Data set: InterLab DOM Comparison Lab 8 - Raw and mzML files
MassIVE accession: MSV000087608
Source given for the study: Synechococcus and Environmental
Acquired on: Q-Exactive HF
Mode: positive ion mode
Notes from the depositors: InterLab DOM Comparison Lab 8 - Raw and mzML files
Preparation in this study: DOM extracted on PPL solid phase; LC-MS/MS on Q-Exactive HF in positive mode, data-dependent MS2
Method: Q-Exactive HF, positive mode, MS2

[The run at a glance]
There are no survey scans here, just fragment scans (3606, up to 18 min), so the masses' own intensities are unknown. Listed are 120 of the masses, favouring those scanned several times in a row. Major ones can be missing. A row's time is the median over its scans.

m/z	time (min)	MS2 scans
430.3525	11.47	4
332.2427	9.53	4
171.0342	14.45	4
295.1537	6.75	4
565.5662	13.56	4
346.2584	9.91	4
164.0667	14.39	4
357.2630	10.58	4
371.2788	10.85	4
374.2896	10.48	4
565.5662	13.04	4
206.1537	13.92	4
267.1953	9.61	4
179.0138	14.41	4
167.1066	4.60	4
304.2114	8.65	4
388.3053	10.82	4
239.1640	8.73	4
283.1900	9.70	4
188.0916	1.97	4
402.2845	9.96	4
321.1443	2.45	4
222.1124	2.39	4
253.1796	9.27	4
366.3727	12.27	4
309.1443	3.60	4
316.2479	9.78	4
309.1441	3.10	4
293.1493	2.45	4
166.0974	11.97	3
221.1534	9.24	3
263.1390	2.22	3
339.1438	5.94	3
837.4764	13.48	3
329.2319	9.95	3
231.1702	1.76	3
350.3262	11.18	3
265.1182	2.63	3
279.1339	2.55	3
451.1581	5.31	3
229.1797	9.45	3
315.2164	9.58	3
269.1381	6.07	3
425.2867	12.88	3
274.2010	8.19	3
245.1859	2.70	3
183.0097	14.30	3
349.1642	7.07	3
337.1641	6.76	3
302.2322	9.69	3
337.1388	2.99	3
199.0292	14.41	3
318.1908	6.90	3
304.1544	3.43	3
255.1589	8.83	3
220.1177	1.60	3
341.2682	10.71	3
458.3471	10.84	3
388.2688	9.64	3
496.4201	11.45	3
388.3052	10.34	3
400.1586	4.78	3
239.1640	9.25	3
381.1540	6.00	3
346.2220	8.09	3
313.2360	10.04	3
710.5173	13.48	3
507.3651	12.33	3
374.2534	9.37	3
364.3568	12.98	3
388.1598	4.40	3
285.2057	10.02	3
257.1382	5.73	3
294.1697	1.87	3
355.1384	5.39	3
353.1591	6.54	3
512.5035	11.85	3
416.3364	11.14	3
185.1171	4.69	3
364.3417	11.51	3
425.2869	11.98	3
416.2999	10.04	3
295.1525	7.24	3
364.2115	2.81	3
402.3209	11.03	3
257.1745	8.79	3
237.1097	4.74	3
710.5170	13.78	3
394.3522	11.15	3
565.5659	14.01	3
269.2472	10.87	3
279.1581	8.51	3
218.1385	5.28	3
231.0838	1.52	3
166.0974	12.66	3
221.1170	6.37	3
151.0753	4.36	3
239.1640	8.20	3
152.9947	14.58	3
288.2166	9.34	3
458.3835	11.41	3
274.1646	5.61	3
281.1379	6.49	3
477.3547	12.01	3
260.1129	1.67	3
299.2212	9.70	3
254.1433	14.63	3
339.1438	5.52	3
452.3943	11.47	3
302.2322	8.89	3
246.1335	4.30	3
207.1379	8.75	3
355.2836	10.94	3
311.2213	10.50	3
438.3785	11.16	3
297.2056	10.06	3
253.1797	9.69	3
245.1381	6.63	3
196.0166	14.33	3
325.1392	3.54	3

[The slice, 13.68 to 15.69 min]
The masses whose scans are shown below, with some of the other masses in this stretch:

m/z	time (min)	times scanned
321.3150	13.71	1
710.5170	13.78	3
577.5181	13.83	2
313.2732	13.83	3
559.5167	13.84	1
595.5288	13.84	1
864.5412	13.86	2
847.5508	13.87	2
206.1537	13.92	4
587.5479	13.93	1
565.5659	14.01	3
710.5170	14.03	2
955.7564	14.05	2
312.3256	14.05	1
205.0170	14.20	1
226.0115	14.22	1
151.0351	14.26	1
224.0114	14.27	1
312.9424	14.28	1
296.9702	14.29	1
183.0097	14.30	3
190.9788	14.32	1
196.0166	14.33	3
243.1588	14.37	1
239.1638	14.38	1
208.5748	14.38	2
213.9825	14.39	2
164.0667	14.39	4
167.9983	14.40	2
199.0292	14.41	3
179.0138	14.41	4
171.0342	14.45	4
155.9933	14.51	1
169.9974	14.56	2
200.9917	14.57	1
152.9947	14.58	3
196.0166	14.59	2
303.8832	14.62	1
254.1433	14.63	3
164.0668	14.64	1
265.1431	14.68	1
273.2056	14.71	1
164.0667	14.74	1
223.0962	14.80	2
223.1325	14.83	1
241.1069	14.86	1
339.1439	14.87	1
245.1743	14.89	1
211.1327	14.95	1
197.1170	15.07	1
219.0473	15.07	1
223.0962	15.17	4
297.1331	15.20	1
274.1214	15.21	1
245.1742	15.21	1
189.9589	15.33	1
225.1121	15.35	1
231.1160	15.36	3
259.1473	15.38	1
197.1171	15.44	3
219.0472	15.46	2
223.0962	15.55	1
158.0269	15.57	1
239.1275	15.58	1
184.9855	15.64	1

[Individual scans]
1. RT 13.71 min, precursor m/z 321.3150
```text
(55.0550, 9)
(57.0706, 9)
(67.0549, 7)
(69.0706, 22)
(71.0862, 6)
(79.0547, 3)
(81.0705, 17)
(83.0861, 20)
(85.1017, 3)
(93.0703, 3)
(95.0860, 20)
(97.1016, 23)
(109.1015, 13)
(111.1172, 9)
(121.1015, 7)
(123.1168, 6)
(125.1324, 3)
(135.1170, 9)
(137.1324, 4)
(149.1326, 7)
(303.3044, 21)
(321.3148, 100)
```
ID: Lipid FA 22:1 (C22H42O2, [M+H-H2O]+); chains and positions are not fixed.
Assigned peaks:
  321.3148 = C22H41O+ (precursor)
  303.3044 = C22H39+ (loss of H2O)
  149.1326 = C11H17+
  137.1324 = C10H17+
  135.1170 = C10H15+
  125.1324 = C9H17+
  123.1168 = C9H15+
  121.1015 = C9H13+
  111.1172 = C8H15+
  109.1015 = C8H13+
  97.1016 = C7H13+
  95.0860 = C7H11+
  93.0703 = C7H9+
  85.1017 = C6H13+
  83.0861 = C6H11+
  81.0705 = C6H9+
  79.0547 = C6H7+
  71.0862 = C5H11+
  69.0706 = C5H9+
  67.0549 = C5H7+
  57.0706 = C4H9+
  55.0550 = C4H7+

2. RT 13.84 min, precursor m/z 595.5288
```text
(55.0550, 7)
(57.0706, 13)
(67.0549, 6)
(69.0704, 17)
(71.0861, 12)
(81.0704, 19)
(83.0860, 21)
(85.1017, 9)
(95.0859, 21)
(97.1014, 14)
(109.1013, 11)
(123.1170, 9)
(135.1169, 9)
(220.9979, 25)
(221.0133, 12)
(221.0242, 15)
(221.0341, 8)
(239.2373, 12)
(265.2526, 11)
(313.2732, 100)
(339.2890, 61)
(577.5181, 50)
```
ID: The ion is C37H71O5+. Likely class: Glycerolipids.
Assigned peaks:
  339.2890 = C21H39O3+
  265.2526 = C18H33O+
  239.2373 = C16H31O+
  135.1169 = C10H15+
  123.1170 = C9H15+
  109.1013 = C8H13+
  97.1014 = C7H13+
  95.0859 = C7H11+
  85.1017 = C6H13+
  83.0860 = C6H11+
  81.0704 = C6H9+
  71.0861 = C5H11+
  69.0704 = C5H9+
  67.0549 = C5H7+
  57.0706 = C4H9+
  55.0550 = C4H7+

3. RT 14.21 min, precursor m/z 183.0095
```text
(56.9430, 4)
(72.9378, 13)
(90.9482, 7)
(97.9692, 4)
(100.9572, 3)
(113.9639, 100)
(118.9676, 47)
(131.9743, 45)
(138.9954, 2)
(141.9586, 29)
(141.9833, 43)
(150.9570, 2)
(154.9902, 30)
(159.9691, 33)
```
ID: Reads as inorganic or metal-containing ion.

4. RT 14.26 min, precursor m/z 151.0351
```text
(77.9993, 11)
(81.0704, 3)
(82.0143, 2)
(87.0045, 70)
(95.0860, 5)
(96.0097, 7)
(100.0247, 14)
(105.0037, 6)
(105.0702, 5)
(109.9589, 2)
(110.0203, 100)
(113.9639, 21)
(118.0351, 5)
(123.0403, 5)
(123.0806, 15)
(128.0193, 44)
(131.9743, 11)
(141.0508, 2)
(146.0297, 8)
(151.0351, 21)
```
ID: Not annotated.

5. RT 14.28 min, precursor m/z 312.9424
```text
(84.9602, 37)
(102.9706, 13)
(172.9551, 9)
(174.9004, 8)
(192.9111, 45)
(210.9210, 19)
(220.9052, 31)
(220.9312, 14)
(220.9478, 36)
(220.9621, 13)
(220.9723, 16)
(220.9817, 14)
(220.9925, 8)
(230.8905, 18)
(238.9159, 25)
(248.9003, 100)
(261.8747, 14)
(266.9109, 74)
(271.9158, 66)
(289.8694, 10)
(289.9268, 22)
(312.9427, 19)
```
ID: Reads as inorganic or metal-containing ion.

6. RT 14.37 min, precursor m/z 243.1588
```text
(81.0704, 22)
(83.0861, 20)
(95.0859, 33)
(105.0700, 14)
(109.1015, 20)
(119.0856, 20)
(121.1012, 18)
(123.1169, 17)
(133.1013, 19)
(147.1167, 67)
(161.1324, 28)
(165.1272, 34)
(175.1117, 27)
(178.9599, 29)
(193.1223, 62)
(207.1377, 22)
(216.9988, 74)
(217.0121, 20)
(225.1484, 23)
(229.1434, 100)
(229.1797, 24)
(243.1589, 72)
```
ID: C13H23O4+; most likely C13H22O4 as [M+H]+. No structure assigned.
Assigned peaks:
  243.1589 = C13H23O4+ (precursor)
  229.1434 = C12H21O4+ (loss of CH2)
  225.1484 = C13H21O3+ (loss of H2O)
  207.1377 = C13H19O2+ (loss of 2 H2O)
  193.1223 = C12H17O2+
  175.1117 = C12H15O+
  165.1272 = C11H17O+ (loss of C2H6O3)
  161.1324 = C12H17+
  147.1167 = C11H15+
  133.1013 = C10H13+
  123.1169 = C9H15+
  121.1012 = C9H13+
  119.0856 = C9H11+
  109.1015 = C8H13+
  105.0700 = C8H9+
  95.0859 = C7H11+
  83.0861 = C6H11+
  81.0704 = C6H9+

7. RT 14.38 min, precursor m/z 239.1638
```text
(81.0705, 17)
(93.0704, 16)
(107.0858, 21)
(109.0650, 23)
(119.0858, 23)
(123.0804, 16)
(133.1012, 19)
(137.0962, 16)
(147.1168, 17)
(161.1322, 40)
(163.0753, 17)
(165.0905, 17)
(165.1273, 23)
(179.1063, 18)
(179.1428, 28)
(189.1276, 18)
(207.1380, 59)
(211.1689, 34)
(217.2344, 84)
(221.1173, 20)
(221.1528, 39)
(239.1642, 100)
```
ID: The ion is C14H23O3+.
Assigned peaks:
  239.1642 = C14H23O3+ (precursor)
  211.1689 = C13H23O2+ (loss of CO)
  207.1380 = C13H19O2+ (loss of CH4O)
  189.1276 = C13H17O+
  179.1428 = C12H19O+ (loss of C2H4O2)
  179.1063 = C11H15O2+ (loss of C3H8O)
  165.1273 = C11H17O+ (loss of C3H6O2)
  165.0905 = C10H13O2+ (loss of C4H10O)
  161.1322 = C12H17+ (loss of C2H6O3)
  147.1168 = C11H15+ (loss of C3H8O3)
  137.0962 = C9H13O+
  133.1012 = C10H13+
  123.0804 = C8H11O+
  119.0858 = C9H11+
  109.0650 = C7H9O+
  107.0858 = C8H11+
  93.0704 = C7H9+
  81.0705 = C6H9+

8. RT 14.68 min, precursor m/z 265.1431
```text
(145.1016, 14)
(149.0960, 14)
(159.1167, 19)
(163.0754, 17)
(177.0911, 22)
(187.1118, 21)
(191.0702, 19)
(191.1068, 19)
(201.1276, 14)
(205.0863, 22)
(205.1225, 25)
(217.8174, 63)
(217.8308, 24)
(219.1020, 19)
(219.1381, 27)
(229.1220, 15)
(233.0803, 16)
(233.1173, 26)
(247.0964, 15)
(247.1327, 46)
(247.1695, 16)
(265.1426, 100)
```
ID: C15H21O4+; most likely C15H20O4 as [M+H]+. No structure assigned.
Assigned peaks:
  265.1426 = C15H21O4+ (precursor)
  247.1327 = C15H19O3+ (loss of H2O)
  233.1173 = C14H17O3+ (loss of CH4O)
  229.1220 = C15H17O2+ (loss of 2 H2O)
  219.1381 = C14H19O2+ (loss of CH2O2)
  219.1020 = C13H15O3+ (loss of C2H6O)
  205.1225 = C13H17O2+ (loss of C2H4O2)
  205.0863 = C12H13O3+ (loss of C3H8O)
  201.1276 = C14H17O+ (loss of CH2O2 + H2O)
  191.1068 = C12H15O2+ (loss of C3H6O2)
  191.0702 = C11H11O3+ (loss of C4H10O)
  187.1118 = C13H15O+ (loss of C2H6O3)
  177.0911 = C11H13O2+ (loss of C4H8O2)
  163.0754 = C10H11O2+
  159.1167 = C12H15+
  149.0960 = C10H13O+
  145.1016 = C11H13+

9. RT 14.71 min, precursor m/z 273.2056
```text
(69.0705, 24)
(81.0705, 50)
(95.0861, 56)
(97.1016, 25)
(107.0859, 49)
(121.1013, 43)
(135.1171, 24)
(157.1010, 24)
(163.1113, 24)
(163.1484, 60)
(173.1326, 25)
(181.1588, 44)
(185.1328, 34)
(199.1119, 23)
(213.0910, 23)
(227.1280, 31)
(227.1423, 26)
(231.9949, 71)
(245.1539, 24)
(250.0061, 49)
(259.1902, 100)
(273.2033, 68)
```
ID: Low-mass fragments fit 97.1016 C7H13+, 95.0861 C7H11+, 81.0705 C6H9+.

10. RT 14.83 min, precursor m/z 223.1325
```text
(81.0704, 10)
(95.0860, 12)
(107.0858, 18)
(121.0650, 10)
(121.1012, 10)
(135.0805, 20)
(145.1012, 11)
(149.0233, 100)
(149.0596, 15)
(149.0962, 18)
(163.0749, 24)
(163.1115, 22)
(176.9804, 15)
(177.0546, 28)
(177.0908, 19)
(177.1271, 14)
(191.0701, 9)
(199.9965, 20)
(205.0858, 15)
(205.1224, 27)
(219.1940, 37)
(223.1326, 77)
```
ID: C13H19O3+; most likely C13H18O3 as [M+H]+. No structure assigned.

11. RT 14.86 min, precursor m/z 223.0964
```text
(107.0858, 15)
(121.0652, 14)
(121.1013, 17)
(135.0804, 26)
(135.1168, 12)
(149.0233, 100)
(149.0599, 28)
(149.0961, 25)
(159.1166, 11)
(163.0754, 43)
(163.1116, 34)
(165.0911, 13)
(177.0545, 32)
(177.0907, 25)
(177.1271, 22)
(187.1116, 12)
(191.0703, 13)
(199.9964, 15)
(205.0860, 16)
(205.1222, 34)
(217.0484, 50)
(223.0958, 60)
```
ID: The ion is C12H15O4+.
Assigned peaks:
  223.0958 = C12H15O4+ (precursor)
  205.0860 = C12H13O3+ (loss of H2O)
  191.0703 = C11H11O3+ (loss of CH4O)
  177.0907 = C11H13O2+ (loss of CH2O2)
  177.0545 = C10H9O3+ (loss of C2H6O)
  165.0911 = C10H13O2+ (loss of C2H2O2)
  163.0754 = C10H11O2+ (loss of C2H4O2)
  149.0961 = C10H13O+ (loss of C2H2O3)
  149.0599 = C9H9O2+ (loss of C3H6O2)
  149.0233 = C8H5O3+ (loss of C4H10O)
  135.1168 = C10H15+ (loss of C2O4)
  135.0804 = C9H11O+ (loss of C3H4O3)
  121.1013 = C9H13+
  121.0652 = C8H9O+
  107.0858 = C8H11+

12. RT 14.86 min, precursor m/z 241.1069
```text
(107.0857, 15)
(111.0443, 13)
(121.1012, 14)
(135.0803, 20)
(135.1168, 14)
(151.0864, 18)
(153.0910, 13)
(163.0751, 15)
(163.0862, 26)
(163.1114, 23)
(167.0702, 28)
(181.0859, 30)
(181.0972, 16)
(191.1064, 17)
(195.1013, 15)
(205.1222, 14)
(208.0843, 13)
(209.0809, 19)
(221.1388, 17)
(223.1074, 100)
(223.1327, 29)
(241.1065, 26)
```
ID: Tentative composition C12H17O5+.
Assigned peaks:
  241.1065 = C12H17O5+ (precursor)
  209.0809 = C11H13O4+ (loss of CH4O)
  195.1013 = C11H15O3+ (loss of CH2O2)
  181.0859 = C10H13O3+ (loss of C2H4O2)
  167.0702 = C9H11O3+ (loss of C3H6O2)
  163.1114 = C11H15O+ (loss of CH2O4)
  163.0751 = C10H11O2+ (loss of C2H6O3)
  153.0910 = C9H13O2+ (loss of C3H4O3)
  135.1168 = C10H15+
  135.0803 = C9H11O+
  121.1012 = C9H13+
  111.0443 = C6H7O2+
  107.0857 = C8H11+

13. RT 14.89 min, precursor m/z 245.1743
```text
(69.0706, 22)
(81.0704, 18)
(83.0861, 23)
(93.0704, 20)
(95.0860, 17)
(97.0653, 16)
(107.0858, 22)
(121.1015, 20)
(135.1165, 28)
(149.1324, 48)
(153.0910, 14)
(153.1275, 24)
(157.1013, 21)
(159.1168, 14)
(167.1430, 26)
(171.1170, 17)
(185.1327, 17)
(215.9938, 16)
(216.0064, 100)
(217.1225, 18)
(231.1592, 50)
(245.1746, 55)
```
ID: C13H25O4+; most likely C13H24O4 as [M+H]+. No structure assigned.
Possible structures for C13H24O4 [M+H]+ (probability):
  Brassylic acid, O=C(O)CCCCCCCCCCCC(=O)O, p=20%
  12-methoxy-12-oxododecanoic acid, COC(=O)CCCCCCCCCCC(=O)O, p=16%
  other, p=64%
Assigned peaks:
  245.1746 = C13H25O4+ (precursor)
  231.1592 = C12H23O4+ (loss of CH2)
  167.1430 = C11H19O+ (loss of C2H6O3)
  159.1168 = C12H15+
  157.1013 = C12H13+
  153.1275 = C10H17O+ (loss of C3H8O3)
  149.1324 = C11H17+
  135.1165 = C10H15+
  121.1015 = C9H13+
  107.0858 = C8H11+
  97.0653 = C6H9O+
  95.0860 = C7H11+
  93.0704 = C7H9+
  83.0861 = C6H11+
  81.0704 = C6H9+
  69.0706 = C5H9+

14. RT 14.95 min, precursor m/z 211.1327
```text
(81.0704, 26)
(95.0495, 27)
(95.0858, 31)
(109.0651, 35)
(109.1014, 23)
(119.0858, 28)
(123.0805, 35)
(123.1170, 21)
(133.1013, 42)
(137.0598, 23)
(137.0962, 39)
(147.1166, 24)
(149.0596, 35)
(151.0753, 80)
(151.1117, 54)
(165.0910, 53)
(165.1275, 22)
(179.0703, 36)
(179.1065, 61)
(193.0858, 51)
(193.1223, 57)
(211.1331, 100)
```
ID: The ion is C12H19O3+.
Assigned peaks:
  211.1331 = C12H19O3+ (precursor)
  193.1223 = C12H17O2+ (loss of H2O)
  179.1065 = C11H15O2+ (loss of CH4O)
  165.1275 = C11H17O+ (loss of CH2O2)
  165.0910 = C10H13O2+ (loss of C2H6O)
  151.1117 = C10H15O+ (loss of C2H4O2)
  151.0753 = C9H11O2+ (loss of C3H8O)
  149.0596 = C9H9O2+
  147.1166 = C11H15+ (loss of CH2O2 + H2O)
  137.0962 = C9H13O+ (loss of C3H6O2)
  137.0598 = C8H9O2+ (loss of C4H10O)
  133.1013 = C10H13+ (loss of C2H6O3)
  123.1170 = C9H15+ (loss of C3H4O3)
  123.0805 = C8H11O+ (loss of C4H8O2)
  119.0858 = C9H11+ (loss of C3H8O3)
  109.1014 = C8H13+
  109.0651 = C7H9O+
  95.0858 = C7H11+
  95.0495 = C6H7O+
  81.0704 = C6H9+

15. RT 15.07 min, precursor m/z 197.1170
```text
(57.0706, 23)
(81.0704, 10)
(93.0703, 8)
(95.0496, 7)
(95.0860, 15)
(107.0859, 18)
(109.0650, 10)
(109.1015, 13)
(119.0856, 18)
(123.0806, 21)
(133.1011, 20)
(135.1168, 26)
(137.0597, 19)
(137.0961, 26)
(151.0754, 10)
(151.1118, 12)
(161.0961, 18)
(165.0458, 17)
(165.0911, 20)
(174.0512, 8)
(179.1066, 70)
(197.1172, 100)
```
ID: C11H17O3+; most likely C11H16O3 as [M+H]+. No structure assigned.
Possible structures for C11H16O3 [M+H]+ (probability):
  Loliolide, CC1(C)CC(O)CC2(C)OC(=O)C=C12, p=20%
  other, p=80%
Assigned peaks:
  197.1172 = C11H17O3+ (precursor)
  179.1066 = C11H15O2+ (loss of H2O)
  165.0911 = C10H13O2+ (loss of CH4O)
  161.0961 = C11H13O+ (loss of 2 H2O)
  151.1118 = C10H15O+ (loss of CH2O2)
  151.0754 = C9H11O2+ (loss of C2H6O)
  137.0961 = C9H13O+ (loss of C2H4O2)
  137.0597 = C8H9O2+ (loss of C3H8O)
  135.1168 = C10H15+ (loss of CH2O3)
  133.1011 = C10H13+ (loss of CH2O2 + H2O)
  123.0806 = C8H11O+ (loss of C3H6O2)
  119.0856 = C9H11+ (loss of C2H6O3)
  109.1015 = C8H13+ (loss of C3H4O3)
  109.0650 = C7H9O+ (loss of C4H8O2)
  107.0859 = C8H11+ (loss of C3H6O3)
  95.0860 = C7H11+
  95.0496 = C6H7O+
  93.0703 = C7H9+
  81.0704 = C6H9+
  57.0706 = C4H9+

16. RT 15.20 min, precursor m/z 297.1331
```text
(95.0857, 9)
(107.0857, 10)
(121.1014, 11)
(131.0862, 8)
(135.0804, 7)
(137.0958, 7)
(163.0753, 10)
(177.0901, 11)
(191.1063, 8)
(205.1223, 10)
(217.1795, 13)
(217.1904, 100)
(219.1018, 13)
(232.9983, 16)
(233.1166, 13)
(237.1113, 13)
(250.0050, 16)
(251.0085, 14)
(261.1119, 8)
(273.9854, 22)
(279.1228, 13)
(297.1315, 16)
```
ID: Tentative composition C15H21O6+. Some main peaks are unassigned, so the spectrum may be mixed.

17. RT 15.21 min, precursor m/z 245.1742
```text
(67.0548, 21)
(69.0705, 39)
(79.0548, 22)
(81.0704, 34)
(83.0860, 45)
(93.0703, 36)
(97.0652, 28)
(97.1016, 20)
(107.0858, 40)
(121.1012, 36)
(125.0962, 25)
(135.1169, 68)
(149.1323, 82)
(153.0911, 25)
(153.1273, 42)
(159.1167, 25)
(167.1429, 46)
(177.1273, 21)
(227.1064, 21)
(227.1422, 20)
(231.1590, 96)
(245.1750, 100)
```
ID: C13H25O4+; most likely C13H24O4 as [M+H]+. No structure assigned.
Possible structures for C13H24O4 [M+H]+ (probability):
  Brassylic acid, O=C(O)CCCCCCCCCCCC(=O)O, p=20%
  12-methoxy-12-oxododecanoic acid, COC(=O)CCCCCCCCCCC(=O)O, p=16%
  other, p=64%
Assigned peaks:
  245.1750 = C13H25O4+ (precursor)
  231.1590 = C12H23O4+ (loss of CH2)
  177.1273 = C12H17O+
  167.1429 = C11H19O+ (loss of C2H6O3)
  159.1167 = C12H15+
  153.1273 = C10H17O+ (loss of C3H8O3)
  149.1323 = C11H17+
  135.1169 = C10H15+
  125.0962 = C8H13O+
  121.1012 = C9H13+
  107.0858 = C8H11+
  97.1016 = C7H13+
  97.0652 = C6H9O+
  93.0703 = C7H9+
  83.0860 = C6H11+
  81.0704 = C6H9+
  79.0548 = C6H7+
  69.0705 = C5H9+
  67.0548 = C5H7+

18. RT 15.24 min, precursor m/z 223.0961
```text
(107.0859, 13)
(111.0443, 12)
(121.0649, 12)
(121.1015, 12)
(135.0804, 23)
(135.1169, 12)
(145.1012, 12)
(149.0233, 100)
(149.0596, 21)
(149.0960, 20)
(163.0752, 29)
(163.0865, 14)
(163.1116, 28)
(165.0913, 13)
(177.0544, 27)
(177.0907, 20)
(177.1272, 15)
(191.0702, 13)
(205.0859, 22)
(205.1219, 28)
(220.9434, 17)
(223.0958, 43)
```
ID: The ion is C12H15O4+.
Assigned peaks:
  223.0958 = C12H15O4+ (precursor)
  205.0859 = C12H13O3+ (loss of H2O)
  191.0702 = C11H11O3+ (loss of CH4O)
  177.0907 = C11H13O2+ (loss of CH2O2)
  177.0544 = C10H9O3+ (loss of C2H6O)
  165.0913 = C10H13O2+ (loss of C2H2O2)
  163.0752 = C10H11O2+ (loss of C2H4O2)
  149.0960 = C10H13O+ (loss of C2H2O3)
  149.0596 = C9H9O2+ (loss of C3H6O2)
  149.0233 = C8H5O3+ (loss of C4H10O)
  145.1012 = C11H13+ (loss of CH2O4)
  135.1169 = C10H15+ (loss of C2O4)
  135.0804 = C9H11O+ (loss of C3H4O3)
  121.1015 = C9H13+
  121.0649 = C8H9O+
  111.0443 = C6H7O2+
  107.0859 = C8H11+

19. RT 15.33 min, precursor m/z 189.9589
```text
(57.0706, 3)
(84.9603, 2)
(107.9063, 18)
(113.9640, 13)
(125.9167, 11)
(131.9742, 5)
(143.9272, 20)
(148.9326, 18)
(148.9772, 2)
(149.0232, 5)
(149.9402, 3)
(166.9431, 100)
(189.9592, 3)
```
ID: Reads as inorganic or metal-containing ion.

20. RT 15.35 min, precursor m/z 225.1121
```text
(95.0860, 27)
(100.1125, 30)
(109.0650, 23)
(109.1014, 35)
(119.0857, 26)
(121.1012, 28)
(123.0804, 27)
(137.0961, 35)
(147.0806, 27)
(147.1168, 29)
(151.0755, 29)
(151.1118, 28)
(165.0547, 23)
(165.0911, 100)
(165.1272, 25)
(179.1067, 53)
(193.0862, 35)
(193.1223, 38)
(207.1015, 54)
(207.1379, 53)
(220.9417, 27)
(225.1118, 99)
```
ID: C12H17O4+; most likely C12H16O4 as [M+H]+. No structure assigned.
Assigned peaks:
  225.1118 = C12H17O4+ (precursor)
  207.1015 = C12H15O3+ (loss of H2O)
  193.0862 = C11H13O3+ (loss of CH4O)
  179.1067 = C11H15O2+ (loss of CH2O2)
  165.0911 = C10H13O2+ (loss of C2H4O2)
  165.0547 = C9H9O3+ (loss of C3H8O)
  151.1118 = C10H15O+ (loss of C2H2O3)
  151.0755 = C9H11O2+ (loss of C3H6O2)
  147.1168 = C11H15+ (loss of CH2O4)
  147.0806 = C10H11O+ (loss of C2H6O3)
  137.0961 = C9H13O+ (loss of C3H4O3)
  123.0804 = C8H11O+
  121.1012 = C9H13+
  119.0857 = C9H11+
  109.1014 = C8H13+
  109.0650 = C7H9O+
  95.0860 = C7H11+

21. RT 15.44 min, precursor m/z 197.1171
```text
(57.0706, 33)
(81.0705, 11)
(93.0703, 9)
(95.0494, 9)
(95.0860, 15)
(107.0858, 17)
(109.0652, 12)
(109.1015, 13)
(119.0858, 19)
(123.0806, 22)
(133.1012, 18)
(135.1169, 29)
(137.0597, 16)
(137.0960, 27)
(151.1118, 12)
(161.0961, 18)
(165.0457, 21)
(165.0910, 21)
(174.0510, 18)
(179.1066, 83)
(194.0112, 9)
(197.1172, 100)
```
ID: C11H17O3+; most likely C11H16O3 as [M+H]+. No structure assigned.
Possible structures for C11H16O3 [M+H]+ (probability):
  Loliolide, CC1(C)CC(O)CC2(C)OC(=O)C=C12, p=20%
  other, p=80%
Assigned peaks:
  197.1172 = C11H17O3+ (precursor)
  179.1066 = C11H15O2+ (loss of H2O)
  165.0910 = C10H13O2+ (loss of CH4O)
  161.0961 = C11H13O+ (loss of 2 H2O)
  151.1118 = C10H15O+ (loss of CH2O2)
  137.0960 = C9H13O+ (loss of C2H4O2)
  137.0597 = C8H9O2+ (loss of C3H8O)
  135.1169 = C10H15+ (loss of CH2O3)
  133.1012 = C10H13+ (loss of CH2O2 + H2O)
  123.0806 = C8H11O+ (loss of C3H6O2)
  119.0858 = C9H11+ (loss of C2H6O3)
  109.1015 = C8H13+ (loss of C3H4O3)
  109.0652 = C7H9O+ (loss of C4H8O2)
  107.0858 = C8H11+ (loss of C3H6O3)
  95.0860 = C7H11+
  95.0494 = C6H7O+
  93.0703 = C7H9+
  81.0705 = C6H9+
  57.0706 = C4H9+

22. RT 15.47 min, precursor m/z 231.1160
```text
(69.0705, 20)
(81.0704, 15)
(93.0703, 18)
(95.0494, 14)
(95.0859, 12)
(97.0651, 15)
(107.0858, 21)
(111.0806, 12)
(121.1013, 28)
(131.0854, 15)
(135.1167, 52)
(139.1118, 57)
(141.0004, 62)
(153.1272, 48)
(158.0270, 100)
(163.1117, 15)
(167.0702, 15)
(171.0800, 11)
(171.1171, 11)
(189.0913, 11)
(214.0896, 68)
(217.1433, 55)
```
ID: Tentative composition C10H19N2O2S+.
Assigned peaks:
  214.0896 = C10H16NO2S+ (loss of NH3)
  158.0270 = C6H8NO2S+ (loss of C4H11N)
  153.1272 = C10H17O+ (loss of H2N2OS)
  139.1118 = C9H15O+ (loss of CH4N2OS)
  135.1167 = C10H15+ (loss of H4N2O2S)
  131.0854 = C10H11+
  121.1013 = C9H13+
  111.0806 = C7H11O+
  107.0858 = C8H11+
  97.0651 = C6H9O+
  95.0859 = C7H11+
  95.0494 = C6H7O+
  93.0703 = C7H9+
  81.0704 = C6H9+
  69.0705 = C5H9+

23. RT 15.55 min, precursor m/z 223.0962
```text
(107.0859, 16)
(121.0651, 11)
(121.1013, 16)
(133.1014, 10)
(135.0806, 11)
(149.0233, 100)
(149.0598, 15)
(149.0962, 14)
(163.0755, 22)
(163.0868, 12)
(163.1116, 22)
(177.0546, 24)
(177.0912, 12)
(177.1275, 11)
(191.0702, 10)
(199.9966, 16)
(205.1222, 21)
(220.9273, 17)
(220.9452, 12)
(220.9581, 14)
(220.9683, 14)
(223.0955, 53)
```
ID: The ion is C12H15O4+.
Possible structures for C12H14O4 [M+H]+ (probability):
  Diethyl phthalate, CCOC(=O)c1ccccc1C(=O)OCC, p=24%
  other, p=76%
Assigned peaks:
  223.0955 = C12H15O4+ (precursor)
  191.0702 = C11H11O3+ (loss of CH4O)
  177.0912 = C11H13O2+ (loss of CH2O2)
  177.0546 = C10H9O3+ (loss of C2H6O)
  163.0755 = C10H11O2+ (loss of C2H4O2)
  149.0962 = C10H13O+ (loss of C2H2O3)
  149.0598 = C9H9O2+ (loss of C3H6O2)
  149.0233 = C8H5O3+ (loss of C4H10O)
  135.0806 = C9H11O+ (loss of C3H4O3)
  133.1014 = C10H13+ (loss of C2H2O4)
  121.1013 = C9H13+
  121.0651 = C8H9O+
  107.0859 = C8H11+

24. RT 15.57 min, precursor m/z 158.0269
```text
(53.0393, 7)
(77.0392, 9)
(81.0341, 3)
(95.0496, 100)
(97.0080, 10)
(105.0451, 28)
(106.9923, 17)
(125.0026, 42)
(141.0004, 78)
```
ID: The ion is C6H8NO2S+. Likely class: Benzene and substituted derivatives.
Assigned peaks:
  141.0004 = C6H5O2S+ (loss of NH3)
  95.0496 = C6H7O+ (loss of HNOS)
  77.0392 = C6H5+ (loss of H3NO2S)
  53.0393 = C4H5+

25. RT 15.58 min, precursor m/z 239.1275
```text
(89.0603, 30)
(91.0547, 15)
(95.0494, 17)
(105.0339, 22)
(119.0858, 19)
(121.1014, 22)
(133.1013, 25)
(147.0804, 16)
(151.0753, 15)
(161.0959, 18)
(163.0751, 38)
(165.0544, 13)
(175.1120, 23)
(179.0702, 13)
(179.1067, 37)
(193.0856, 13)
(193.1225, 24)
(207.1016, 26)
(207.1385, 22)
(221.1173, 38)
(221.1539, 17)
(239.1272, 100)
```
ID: C13H19O4+; most likely C13H18O4 as [M+H]+. No structure assigned.
Assigned peaks:
  239.1272 = C13H19O4+ (precursor)
  221.1173 = C13H17O3+ (loss of H2O)
  207.1016 = C12H15O3+ (loss of CH4O)
  193.1225 = C12H17O2+ (loss of CH2O2)
  193.0856 = C11H13O3+ (loss of C2H6O)
  179.1067 = C11H15O2+ (loss of C2H4O2)
  179.0702 = C10H11O3+ (loss of C3H8O)
  175.1120 = C12H15O+ (loss of CH2O2 + H2O)
  165.0544 = C9H9O3+ (loss of C4H10O)
  163.0751 = C10H11O2+ (loss of C3H8O2)
  161.0959 = C11H13O+ (loss of C2H6O3)
  151.0753 = C9H11O2+ (loss of C4H8O2)
  147.0804 = C10H11O+ (loss of C3H8O3)
  133.1013 = C10H13+
  121.1014 = C9H13+
  119.0858 = C9H11+
  105.0339 = C7H5O+
  95.0494 = C6H7O+
  91.0547 = C7H7+
  89.0603 = C4H9O2+

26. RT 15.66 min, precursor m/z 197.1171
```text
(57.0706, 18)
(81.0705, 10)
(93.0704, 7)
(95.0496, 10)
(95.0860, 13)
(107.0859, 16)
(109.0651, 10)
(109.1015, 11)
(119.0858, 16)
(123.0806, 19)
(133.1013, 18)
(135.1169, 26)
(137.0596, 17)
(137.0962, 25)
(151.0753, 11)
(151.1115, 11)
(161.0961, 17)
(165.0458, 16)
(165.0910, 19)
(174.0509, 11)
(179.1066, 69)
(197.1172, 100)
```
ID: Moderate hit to Loliolide, CC1(C)CC(O)CC2(C)OC(=O)C=C12; C11H16O3 as [M+H]+. The formula is firmer than the structure.
Assigned peaks:
  197.1172 = C11H17O3+ (precursor)
  179.1066 = C11H15O2+ (loss of H2O)
  161.0961 = C11H13O+ (loss of 2 H2O)
  151.1115 = C10H15O+ (loss of CH2O2)
  151.0753 = C9H11O2+ (loss of C2H6O)
  137.0962 = C9H13O+ (loss of C2H4O2)
  137.0596 = C8H9O2+ (loss of C3H8O)
  135.1169 = C10H15+ (loss of CH2O3)
  133.1013 = C10H13+ (loss of CH2O2 + H2O)
  123.0806 = C8H11O+ (loss of C3H6O2)
  119.0858 = C9H11+ (loss of C2H6O3)
  109.1015 = C8H13+ (loss of C3H4O3)
  109.0651 = C7H9O+ (loss of C4H8O2)
  107.0859 = C8H11+ (loss of C3H6O3)
  95.0860 = C7H11+
  95.0496 = C6H7O+
  93.0704 = C7H9+
  81.0705 = C6H9+

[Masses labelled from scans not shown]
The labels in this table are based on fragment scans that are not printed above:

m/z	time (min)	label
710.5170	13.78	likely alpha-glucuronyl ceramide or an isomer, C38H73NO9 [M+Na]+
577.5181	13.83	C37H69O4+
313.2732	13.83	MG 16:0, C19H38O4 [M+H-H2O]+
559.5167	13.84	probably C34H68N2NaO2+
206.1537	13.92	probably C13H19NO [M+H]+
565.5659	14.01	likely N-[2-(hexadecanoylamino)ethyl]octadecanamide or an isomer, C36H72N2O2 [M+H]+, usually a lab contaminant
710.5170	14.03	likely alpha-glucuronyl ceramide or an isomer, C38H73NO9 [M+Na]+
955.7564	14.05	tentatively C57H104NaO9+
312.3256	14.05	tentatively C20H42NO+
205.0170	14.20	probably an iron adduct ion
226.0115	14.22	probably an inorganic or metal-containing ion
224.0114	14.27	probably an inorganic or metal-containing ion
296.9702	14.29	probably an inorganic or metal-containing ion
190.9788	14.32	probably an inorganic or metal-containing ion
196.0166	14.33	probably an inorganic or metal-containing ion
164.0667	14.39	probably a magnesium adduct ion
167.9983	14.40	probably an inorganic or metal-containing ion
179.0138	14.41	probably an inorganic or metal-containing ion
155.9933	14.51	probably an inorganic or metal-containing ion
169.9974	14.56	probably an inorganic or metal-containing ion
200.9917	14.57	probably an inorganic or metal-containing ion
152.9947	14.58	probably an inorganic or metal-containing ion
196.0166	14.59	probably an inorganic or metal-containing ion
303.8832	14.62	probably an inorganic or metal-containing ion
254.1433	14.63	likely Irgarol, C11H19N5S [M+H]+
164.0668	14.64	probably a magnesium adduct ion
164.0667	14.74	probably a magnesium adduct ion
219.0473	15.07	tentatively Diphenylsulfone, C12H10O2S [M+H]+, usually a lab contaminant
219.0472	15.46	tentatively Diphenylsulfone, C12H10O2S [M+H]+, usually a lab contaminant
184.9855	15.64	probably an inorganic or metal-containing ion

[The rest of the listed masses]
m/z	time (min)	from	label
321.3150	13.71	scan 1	FA 22:1, C22H42O2 [M+H-H2O]+
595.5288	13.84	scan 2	C37H71O5+
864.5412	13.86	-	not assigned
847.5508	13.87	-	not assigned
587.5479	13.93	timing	probably [M+Na]+ of the molecule that gives 565.5659 (likely N-[2-(hexadecanoylamino)ethyl]octadecanamide or an isomer), usually a lab contaminant
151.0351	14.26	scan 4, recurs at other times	not assigned (perhaps background, or a peak's tail)
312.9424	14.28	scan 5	probably an inorganic or metal-containing ion
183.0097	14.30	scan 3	probably an inorganic or metal-containing ion
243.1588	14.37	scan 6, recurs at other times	probably C13H22O4 [M+H]+ (perhaps background, or a peak's tail)
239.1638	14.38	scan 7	C14H23O3+
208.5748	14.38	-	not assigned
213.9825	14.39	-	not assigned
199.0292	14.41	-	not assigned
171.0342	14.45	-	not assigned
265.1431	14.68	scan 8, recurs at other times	probably C15H20O4 [M+H]+ (perhaps background, or a peak's tail)
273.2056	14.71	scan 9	not assigned
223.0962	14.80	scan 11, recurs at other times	C12H15O4+ (perhaps background, or a peak's tail)
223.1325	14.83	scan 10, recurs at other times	probably C13H18O3 [M+H]+ (perhaps background, or a peak's tail)
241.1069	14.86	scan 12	tentatively C12H17O5+
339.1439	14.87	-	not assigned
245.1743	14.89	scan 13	probably C13H24O4 [M+H]+
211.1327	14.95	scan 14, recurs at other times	C12H19O3+ (perhaps background, or a peak's tail)
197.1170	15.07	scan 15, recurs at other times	probably C11H16O3 [M+H]+ (perhaps background, or a peak's tail)
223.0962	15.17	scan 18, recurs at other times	C12H15O4+ (perhaps background, or a peak's tail)
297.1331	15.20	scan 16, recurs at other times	tentatively C15H21O6+ (the spectrum may be mixed) (perhaps background, or a peak's tail)
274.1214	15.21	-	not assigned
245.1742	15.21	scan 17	probably C13H24O4 [M+H]+
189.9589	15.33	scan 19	probably an inorganic or metal-containing ion
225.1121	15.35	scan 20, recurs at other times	probably C12H16O4 [M+H]+ (perhaps background, or a peak's tail)
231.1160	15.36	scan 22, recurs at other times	tentatively C10H19N2O2S+ (perhaps background, or a peak's tail)
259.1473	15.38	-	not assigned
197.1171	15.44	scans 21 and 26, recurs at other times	tentatively Loliolide or an isomer, C11H16O3 [M+H]+ (perhaps background, or a peak's tail)
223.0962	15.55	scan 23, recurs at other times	C12H15O4+ (perhaps background, or a peak's tail)
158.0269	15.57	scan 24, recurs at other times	C6H8NO2S+ (perhaps background, or a peak's tail)
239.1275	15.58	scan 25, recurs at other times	probably C13H18O4 [M+H]+ (perhaps background, or a peak's tail)

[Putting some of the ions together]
- At 14.01 min, 2 masses probably come from one molecule, likely N-[2-(hexadecanoylamino)ethyl]octadecanamide or an isomer (C36H72N2O2), usually a lab contaminant: 565.5659 [M+H]+ and 587.5479 [M+Na]+.